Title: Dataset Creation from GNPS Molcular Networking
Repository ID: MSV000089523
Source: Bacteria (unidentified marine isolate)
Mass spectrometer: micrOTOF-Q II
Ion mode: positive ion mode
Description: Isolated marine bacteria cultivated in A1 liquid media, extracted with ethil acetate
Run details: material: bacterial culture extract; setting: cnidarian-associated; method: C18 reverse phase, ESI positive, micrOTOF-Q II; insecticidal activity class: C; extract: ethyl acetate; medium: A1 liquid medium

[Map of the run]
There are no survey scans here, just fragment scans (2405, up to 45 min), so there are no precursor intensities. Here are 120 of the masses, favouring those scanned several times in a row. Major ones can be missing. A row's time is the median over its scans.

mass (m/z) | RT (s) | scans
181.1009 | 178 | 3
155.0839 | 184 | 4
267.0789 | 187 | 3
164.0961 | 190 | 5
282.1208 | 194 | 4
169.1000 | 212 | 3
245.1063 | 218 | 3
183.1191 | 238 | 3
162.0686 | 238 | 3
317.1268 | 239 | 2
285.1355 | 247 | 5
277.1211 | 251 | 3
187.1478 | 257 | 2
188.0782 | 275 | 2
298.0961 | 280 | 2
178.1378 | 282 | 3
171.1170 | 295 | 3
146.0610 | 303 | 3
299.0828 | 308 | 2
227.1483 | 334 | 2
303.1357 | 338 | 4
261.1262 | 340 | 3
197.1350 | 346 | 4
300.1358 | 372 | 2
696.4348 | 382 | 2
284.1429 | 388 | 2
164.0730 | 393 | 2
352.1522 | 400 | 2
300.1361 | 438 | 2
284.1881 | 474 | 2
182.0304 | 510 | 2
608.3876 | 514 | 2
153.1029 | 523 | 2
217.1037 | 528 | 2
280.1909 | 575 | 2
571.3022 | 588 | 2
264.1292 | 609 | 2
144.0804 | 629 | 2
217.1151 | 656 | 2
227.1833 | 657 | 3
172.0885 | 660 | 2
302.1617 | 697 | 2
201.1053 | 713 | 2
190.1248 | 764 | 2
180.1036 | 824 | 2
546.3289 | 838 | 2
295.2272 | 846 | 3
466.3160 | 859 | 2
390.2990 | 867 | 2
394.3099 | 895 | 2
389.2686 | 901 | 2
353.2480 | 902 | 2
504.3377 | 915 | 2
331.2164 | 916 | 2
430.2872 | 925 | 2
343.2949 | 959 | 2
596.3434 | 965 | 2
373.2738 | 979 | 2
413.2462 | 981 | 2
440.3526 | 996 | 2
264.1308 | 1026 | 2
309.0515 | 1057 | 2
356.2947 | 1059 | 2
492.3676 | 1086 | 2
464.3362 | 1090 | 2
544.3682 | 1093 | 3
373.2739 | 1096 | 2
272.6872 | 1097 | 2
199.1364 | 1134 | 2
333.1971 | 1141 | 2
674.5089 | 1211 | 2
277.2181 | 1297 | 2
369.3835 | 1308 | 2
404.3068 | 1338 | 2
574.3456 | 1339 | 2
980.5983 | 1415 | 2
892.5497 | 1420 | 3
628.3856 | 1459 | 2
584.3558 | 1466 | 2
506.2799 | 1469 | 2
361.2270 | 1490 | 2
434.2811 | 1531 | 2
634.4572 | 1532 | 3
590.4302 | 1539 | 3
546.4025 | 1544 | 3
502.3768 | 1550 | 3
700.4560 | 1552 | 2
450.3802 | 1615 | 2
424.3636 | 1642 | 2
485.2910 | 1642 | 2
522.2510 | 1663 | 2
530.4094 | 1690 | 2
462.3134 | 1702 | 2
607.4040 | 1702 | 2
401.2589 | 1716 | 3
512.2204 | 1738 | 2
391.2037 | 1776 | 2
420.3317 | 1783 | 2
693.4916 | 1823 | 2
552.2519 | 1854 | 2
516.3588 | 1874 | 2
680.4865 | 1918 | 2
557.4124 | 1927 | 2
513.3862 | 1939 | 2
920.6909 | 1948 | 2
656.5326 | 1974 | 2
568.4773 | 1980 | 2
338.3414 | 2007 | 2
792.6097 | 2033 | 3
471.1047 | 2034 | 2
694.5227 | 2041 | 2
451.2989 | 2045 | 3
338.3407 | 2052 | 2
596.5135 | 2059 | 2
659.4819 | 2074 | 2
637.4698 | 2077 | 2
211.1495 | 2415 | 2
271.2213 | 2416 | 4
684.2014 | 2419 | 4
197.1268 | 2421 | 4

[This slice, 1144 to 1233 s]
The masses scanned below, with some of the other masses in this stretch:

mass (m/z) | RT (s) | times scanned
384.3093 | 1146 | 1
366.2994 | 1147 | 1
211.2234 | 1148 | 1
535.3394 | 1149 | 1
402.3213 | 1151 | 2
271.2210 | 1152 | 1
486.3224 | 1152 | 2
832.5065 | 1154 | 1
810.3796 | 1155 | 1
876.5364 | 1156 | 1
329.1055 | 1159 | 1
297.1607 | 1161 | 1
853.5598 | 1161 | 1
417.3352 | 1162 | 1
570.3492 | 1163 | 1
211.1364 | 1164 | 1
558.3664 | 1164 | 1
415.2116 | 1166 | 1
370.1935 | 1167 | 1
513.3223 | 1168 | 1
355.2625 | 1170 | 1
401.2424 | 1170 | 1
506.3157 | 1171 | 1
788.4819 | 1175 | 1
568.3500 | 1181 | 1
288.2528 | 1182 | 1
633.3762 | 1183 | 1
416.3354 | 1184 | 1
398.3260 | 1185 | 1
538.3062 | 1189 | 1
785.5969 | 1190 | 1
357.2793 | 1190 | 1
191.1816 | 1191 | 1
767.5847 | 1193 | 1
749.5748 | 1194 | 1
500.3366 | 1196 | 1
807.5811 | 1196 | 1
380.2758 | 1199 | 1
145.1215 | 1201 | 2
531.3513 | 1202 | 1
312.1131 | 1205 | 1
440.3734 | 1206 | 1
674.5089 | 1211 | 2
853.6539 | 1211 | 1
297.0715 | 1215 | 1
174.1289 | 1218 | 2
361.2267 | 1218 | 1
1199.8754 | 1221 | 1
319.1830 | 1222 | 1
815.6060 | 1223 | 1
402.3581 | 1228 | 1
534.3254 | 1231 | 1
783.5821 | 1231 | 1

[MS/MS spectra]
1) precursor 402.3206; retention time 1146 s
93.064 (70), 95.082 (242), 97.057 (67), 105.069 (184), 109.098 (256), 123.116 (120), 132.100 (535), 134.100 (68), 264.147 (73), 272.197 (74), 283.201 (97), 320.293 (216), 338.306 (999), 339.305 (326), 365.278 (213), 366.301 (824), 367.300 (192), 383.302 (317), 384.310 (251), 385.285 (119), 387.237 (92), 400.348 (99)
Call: Ion formula probably C22H44NO5+. (p = 0.81).
Annotated peaks:
  384.310 C22H42NO4+ (H2O lost)
  366.301 C22H40NO3+ (2 H2O lost)
  338.306 C21H40NO2+ (CH2O2 + H2O lost)
  320.293 C21H38NO+
  132.100 C6H14NO2+
  123.116 C9H15+
  105.069 C8H9+

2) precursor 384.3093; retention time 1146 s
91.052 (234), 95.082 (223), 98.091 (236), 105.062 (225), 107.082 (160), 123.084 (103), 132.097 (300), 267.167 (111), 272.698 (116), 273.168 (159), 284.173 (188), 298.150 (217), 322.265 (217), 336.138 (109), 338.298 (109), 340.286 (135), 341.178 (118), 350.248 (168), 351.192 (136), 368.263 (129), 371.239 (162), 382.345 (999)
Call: Ion formula probably C22H42NO4+. Another ion of the same compound would help confirm this. Some main peaks are unassigned, so the spectrum may be mixed.

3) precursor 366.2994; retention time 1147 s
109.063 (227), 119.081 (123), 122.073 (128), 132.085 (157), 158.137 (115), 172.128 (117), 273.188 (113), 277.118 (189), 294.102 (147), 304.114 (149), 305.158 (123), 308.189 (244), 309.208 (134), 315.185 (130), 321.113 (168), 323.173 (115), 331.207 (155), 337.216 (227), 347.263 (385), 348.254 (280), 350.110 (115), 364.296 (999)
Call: Ion formula probably C22H40NO3+. May be an in-source fragment. Some main peaks are unassigned, so the spectrum may be mixed.

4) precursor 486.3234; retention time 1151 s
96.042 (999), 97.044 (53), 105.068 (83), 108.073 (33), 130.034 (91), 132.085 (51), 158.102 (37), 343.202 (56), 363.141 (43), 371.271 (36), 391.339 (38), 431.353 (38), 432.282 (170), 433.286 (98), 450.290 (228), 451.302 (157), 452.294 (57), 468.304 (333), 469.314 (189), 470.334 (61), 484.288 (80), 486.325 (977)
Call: C29H44NO5+; most likely C29H43NO5 as [M+H]+. No structure assigned. This scan alone may not settle the call. (p = 0.91).
Structure candidates for C29H43NO5 [M+H]+, most likely first:
  0.07 CC(CCC(=O)Oc1cccnc1)C1CCC2C3C(O)CC4CC(O)CCC4(C)C3CC(O)C12C (in silico)
  0.06 CC(CCC(=O)Oc1cccnc1)C1CCC2C3C(O)C(O)C4CC(O)CCC4(C)C3CCC12C (in silico)
  0.87 other
Annotated peaks:
  468.304 C29H42NO4+ (H2O lost)
  105.068 C8H9+
  96.042 C5H6NO+

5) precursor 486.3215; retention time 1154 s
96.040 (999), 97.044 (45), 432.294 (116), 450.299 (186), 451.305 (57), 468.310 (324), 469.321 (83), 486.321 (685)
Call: C29H44NO5+; most likely C29H43NO5 as [M+H]+. No structure assigned.

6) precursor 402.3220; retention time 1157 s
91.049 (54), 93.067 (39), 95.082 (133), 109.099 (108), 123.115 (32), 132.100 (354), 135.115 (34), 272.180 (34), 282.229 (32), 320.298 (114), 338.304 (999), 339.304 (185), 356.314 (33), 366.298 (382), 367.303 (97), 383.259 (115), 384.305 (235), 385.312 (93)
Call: Ion formula probably C22H44NO5+. (p = 0.80).
Annotated peaks:
  384.305 C22H42NO4+ (H2O lost)
  366.298 C22H40NO3+ (2 H2O lost)
  338.304 C21H40NO2+ (CH2O2 + H2O lost)
  132.100 C6H14NO2+
  109.099 C8H13+

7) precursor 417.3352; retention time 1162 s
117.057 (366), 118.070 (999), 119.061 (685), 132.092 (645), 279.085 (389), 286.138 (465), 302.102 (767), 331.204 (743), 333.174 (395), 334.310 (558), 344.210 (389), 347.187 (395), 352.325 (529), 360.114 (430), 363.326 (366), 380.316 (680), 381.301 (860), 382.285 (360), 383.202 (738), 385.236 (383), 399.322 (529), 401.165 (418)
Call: Ion formula probably C27H45O3+. Some main peaks are unassigned, so the spectrum may be mixed.

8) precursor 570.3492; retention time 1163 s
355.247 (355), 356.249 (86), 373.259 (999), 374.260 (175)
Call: The ion is C26H52NO12+. (p = 0.98)

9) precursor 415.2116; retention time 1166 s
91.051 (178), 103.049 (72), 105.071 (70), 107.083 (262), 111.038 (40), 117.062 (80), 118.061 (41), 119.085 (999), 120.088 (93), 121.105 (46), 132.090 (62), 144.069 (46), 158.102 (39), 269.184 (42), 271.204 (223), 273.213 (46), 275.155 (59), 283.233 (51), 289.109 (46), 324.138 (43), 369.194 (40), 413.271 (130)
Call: The ion is C24H31O6+. (p = 0.92).
Annotated peaks:
  289.109 C16H17O5+
  271.204 C19H27O+
  119.085 C9H11+
  107.083 C8H11+
  105.071 C8H9+

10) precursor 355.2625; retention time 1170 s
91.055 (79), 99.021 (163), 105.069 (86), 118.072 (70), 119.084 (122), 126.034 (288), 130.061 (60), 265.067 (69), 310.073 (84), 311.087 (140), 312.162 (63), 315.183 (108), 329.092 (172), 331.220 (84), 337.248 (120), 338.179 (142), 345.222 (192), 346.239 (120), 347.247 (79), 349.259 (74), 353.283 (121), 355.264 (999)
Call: Ion formula probably C24H35O2+. May be an in-source fragment.

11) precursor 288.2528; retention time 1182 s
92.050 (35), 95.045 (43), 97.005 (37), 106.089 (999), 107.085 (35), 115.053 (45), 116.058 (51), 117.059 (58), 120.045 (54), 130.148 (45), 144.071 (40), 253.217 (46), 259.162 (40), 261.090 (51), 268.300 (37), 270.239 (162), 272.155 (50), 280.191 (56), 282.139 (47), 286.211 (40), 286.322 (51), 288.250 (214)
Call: Ion formula probably C16H34NO3+. Some main peaks are unassigned, so the spectrum may be mixed.

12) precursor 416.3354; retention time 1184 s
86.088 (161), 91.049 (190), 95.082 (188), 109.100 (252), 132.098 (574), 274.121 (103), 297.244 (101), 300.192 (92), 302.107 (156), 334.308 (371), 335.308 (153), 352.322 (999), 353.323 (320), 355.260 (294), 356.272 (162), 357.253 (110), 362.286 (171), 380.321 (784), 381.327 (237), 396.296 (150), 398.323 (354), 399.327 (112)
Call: Ion formula probably C23H46NO5+. Some main peaks are unassigned, so the spectrum may be mixed.

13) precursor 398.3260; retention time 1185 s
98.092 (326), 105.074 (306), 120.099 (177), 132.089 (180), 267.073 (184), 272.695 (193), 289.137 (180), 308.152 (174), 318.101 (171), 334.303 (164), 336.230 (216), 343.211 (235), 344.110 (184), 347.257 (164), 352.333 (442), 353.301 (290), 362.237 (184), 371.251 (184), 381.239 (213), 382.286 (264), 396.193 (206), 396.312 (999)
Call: Ion formula probably C23H44NO4+. Another ion of the same compound would help confirm this.

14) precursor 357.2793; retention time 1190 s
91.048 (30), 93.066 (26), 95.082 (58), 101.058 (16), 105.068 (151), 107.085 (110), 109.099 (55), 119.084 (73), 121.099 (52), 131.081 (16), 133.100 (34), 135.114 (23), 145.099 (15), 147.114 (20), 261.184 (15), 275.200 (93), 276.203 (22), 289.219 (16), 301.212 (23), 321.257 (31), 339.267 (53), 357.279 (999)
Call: Ion formula probably C24H37O2+. (p = 0.59).
Annotated peaks:
  357.279 C24H37O2+ (precursor)
  339.267 C24H35O+ (H2O lost)
  321.257 C24H33+ (2 H2O lost)
  301.212 C20H29O2+ (C4H8 lost)
  275.200 C18H27O2+ (C6H10 lost)
  261.184 C17H25O2+ (C7H12 lost)
  145.099 C11H13+
  133.100 C10H13+
  121.099 C9H13+
  119.084 C9H11+
  109.099 C8H13+
  107.085 C8H11+
  105.068 C8H9+
  101.058 C5H9O2+

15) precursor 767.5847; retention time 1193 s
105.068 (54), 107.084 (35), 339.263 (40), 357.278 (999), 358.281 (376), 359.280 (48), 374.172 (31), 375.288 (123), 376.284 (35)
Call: Tentatively CC(CCC(=O)OC1CCC2(C)C(C1)CC(O)C1C2CCC2(C)C(C(C)CCC(=O)O)CCC12)C1CCC2C3C(O)CC4CC(O)CCC4(C)C3CCC12C or a related isomer (C48H78O7, [M+H]+). (p = 0.52).
Structure candidates for C48H78O7 [M+H]+, most likely first:
  0.09 CC(CCC(=O)OC1CCC2(C)C(C1)CC(O)C1C2CCC2(C)C(C(C)CCC(=O)O)CCC12)C1CCC2C3C(O)CC4CC(O)CCC4(C)C3CCC12C
  0.04 CC(CCC(=O)OC1CCC2(C)C(CCC3C2CC(O)C2(C)C(C(C)CCC(=O)O)CCC32)C1)C1CCC2C3CCC4CC(O)CCC4(C)C3CC(O)C12C
  0.87 other
Annotated peaks:
  375.288 C24H39O3+
  359.280 C20H39O5+
  357.278 C24H37O2+
  339.263 C24H35O+
  105.068 C8H9+

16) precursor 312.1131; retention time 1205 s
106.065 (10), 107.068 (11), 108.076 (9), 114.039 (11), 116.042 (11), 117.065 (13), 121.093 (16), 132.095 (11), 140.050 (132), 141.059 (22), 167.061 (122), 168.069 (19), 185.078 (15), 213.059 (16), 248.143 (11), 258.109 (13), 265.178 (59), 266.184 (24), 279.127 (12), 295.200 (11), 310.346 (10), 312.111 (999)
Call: Ion formula probably C20H14N3O+. (p = 0.61).
Structure candidates for C20H13N3O [M+H]+, most likely first:
  0.38 (1H-Indol-3-yl)(9H-pyrido[3,4-b]indol-1-yl)methanone, O=C(c1c[nH]c2ccccc12)c1nccc2c1[nH]c1ccccc12
  0.10 Marinoquinoline F, O=C(c1c[nH]c2ccccc12)c1nc2ccccc2c2cc[nH]c12
  0.52 other
Annotated peaks:
  312.111 C20H14N3O+ (precursor)
  167.061 C11H7N2+
  140.050 C10H6N+

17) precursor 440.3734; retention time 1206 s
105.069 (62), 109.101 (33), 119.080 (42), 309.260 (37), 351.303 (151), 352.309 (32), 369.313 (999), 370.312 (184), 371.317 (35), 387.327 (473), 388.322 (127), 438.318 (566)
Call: C26H50NO4+; most likely C26H46O4 as [M+NH4]+. No structure assigned. (p = 0.75).
Structure candidates for C26H46O4 [M+NH4]+, most likely first:
  0.41 CC(CCC(C)(C)O)C1CCC2C3C(O)CC4CC(O)CCC4(C)C3CC(O)C12C
  0.10 CCC(O)CCC(C)C1CCC2C3C(O)CC4CC(O)CCC4(C)C3CC(O)C12C
  0.49 other
Annotated peaks:
  388.322 C25H42NO2+
  387.327 C26H43O2+ (2 H2O + NH3 lost)
  370.312 C25H40NO+
  369.313 C26H41O+
  351.303 C26H39+
  105.069 C8H9+

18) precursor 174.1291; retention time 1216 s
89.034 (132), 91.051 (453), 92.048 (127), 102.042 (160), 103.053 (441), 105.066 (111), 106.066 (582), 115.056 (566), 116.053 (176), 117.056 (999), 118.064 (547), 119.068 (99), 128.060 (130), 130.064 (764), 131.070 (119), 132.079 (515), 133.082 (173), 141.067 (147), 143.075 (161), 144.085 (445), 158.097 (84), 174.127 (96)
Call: The ion is C12H16N+. This scan alone may not settle the call. (p = 0.94).
Annotated peaks:
  174.127 C12H16N+ (precursor)
  158.097 C11H12N+ (CH4 lost)
  132.079 C9H10N+ (C3H6 lost)
  130.064 C9H8N+ (C3H8 lost)
  118.064 C8H8N+ (C4H8 lost)
  106.066 C7H8N+ (C5H8 lost)
  103.053 C8H7+ (C4H9N lost)
  92.048 C6H6N+ (C6H10 lost)

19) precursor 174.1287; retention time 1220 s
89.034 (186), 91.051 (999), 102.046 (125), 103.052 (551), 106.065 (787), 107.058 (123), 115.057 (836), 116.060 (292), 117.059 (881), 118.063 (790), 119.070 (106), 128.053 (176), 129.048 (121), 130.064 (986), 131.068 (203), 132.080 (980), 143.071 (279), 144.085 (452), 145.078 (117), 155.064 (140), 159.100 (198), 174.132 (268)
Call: The ion is C12H16N+.

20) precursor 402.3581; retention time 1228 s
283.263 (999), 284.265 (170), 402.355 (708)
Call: [M]+ of C23H48NO4; probably 2-hexadecanoyloxyethyl-bis(2-hydroxyethyl)-methylazanium, CCCCCCCCCCCCCCCC(=O)OCC[N+](C)(CCO)CCO or a near isomer. (p = 0.70).
Annotated peaks:
  402.355 C23H48NO4+ (precursor)
  283.263 C18H35O2+

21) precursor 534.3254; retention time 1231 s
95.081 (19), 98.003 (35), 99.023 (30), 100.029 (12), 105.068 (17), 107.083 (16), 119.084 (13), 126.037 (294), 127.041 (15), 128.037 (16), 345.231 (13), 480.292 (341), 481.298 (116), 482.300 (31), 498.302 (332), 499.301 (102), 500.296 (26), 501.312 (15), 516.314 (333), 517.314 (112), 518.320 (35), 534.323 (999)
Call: Ion formula probably C30H48NO5S+. (p = 0.58).
Structure candidates for C30H47NO5S [M+H]+, most likely first:
  0.15 Cc1ncsc1CCOC(=O)CCC(C)C1CCC2C3C(O)CC4CC(O)CCC4(C)C3CC(O)C12C (in silico)
  0.85 other
Annotated peaks:
  534.323 C30H48NO5S+ (precursor)
  516.314 C30H46NO4S+ (H2O lost)
  498.302 C30H44NO3S+ (2 H2O lost)
  480.292 C30H42NO2S+ (3 H2O lost)
  126.037 C6H8NS+
  105.068 C8H9+

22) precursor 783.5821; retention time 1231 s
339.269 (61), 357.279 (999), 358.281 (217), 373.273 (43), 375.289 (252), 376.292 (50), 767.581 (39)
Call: Tentatively CC(CCC(=O)O)C1CCC2C3C(O)CC4CC(OC(=O)CCC(C)C5CCC6C7C(O)CC8CC(O)CCC8(C)C7CC(O)C56C)CCC4(C)C3CCC12C or a related isomer (C48H78O8, [M+H]+). (p = 0.51).
Structure candidates for C48H78O8 [M+H]+, most likely first:
  0.38 CC(CCC(=O)O)C1CCC2C3C(O)CC4CC(OC(=O)CCC(C)C5CCC6C7C(O)CC8CC(O)CCC8(C)C7CC(O)C56C)CCC4(C)C3CCC12C
  0.10 CC(CCC(=O)OC1CCC2(C)C(C1)CC(O)C1C2CC(O)C2(C)C(C(C)CCC(=O)O)CCC12)C1CCC2C3CCC4CC(O)CCC4(C)C3CC(O)C12C
  0.07 CC(CCC(=O)OC1CCC2(C)C(C1)CC(O)C1C2CC(O)C2(C)C(C(C)CCC(=O)O)CCC12)C1CCC2C3C(O)CC4CC(O)CCC4(C)C3CCC12C
  0.45 other
Annotated peaks:
  375.289 C24H39O3+
  373.273 C24H37O3+
  357.279 C24H37O2+
  339.269 C24H35O+

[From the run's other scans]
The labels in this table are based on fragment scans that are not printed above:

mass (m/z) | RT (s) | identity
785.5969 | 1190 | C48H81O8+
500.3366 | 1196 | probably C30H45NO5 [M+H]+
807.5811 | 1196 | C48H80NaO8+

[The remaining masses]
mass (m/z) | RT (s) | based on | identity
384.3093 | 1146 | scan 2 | tentatively C22H42NO4+ (the spectrum may be mixed)
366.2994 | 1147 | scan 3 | tentatively C22H40NO3+ (the spectrum may be mixed)
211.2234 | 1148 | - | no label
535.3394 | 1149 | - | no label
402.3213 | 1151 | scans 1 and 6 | tentatively C22H44NO5+
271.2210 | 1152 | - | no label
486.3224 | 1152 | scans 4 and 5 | probably C29H43NO5 [M+H]+
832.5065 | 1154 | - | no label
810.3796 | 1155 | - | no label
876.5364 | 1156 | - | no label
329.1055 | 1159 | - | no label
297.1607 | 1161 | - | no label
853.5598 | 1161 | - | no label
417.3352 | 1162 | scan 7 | tentatively C27H45O3+ (the spectrum may be mixed)
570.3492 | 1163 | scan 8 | C26H52NO12+
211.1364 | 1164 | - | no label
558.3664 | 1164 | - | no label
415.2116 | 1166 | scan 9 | C24H31O6+
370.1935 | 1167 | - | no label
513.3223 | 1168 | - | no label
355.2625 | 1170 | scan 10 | tentatively C24H35O2+
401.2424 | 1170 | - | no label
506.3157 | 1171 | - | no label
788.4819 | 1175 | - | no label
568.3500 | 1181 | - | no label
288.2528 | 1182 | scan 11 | tentatively C16H34NO3+ (the spectrum may be mixed)
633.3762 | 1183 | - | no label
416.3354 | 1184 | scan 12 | tentatively C23H46NO5+ (the spectrum may be mixed)
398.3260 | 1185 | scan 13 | tentatively C23H44NO4+
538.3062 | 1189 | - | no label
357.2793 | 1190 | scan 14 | tentatively C24H37O2+
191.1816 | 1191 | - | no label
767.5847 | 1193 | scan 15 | tentatively CC(CCC(=O)OC1CCC2(C)C(C1)CC(O)C1C2CCC2(C)C(C(C)CCC(=O)O)CCC12)C1CCC2C3C(O)CC4CC(O)CCC4(C)C3CCC12C or an isomer, C48H78O7 [M+H]+
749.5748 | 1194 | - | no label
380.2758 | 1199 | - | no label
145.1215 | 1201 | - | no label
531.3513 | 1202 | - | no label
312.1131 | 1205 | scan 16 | tentatively C20H14N3O+
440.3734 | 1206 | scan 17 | probably C26H46O4 [M+NH4]+
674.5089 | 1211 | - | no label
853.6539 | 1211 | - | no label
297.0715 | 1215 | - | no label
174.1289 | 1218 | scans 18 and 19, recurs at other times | probably C12H16N+ (perhaps background, or a peak's tail)
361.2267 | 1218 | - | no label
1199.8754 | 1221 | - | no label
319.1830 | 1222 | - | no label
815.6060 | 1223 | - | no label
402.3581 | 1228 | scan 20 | likely 2-hexadecanoyloxyethyl-bis(2-hydroxyethyl)-methylazanium or an isomer, C23H48NO4 [M]+, usually a lab contaminant
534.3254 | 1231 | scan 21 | tentatively C30H48NO5S+
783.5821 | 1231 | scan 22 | tentatively CC(CCC(=O)O)C1CCC2C3C(O)CC4CC(OC(=O)CCC(C)C5CCC6C7C(O)CC8CC(O)CCC8(C)C7CC(O)C56C)CCC4(C)C3CCC12C or an isomer, C48H78O8 [M+H]+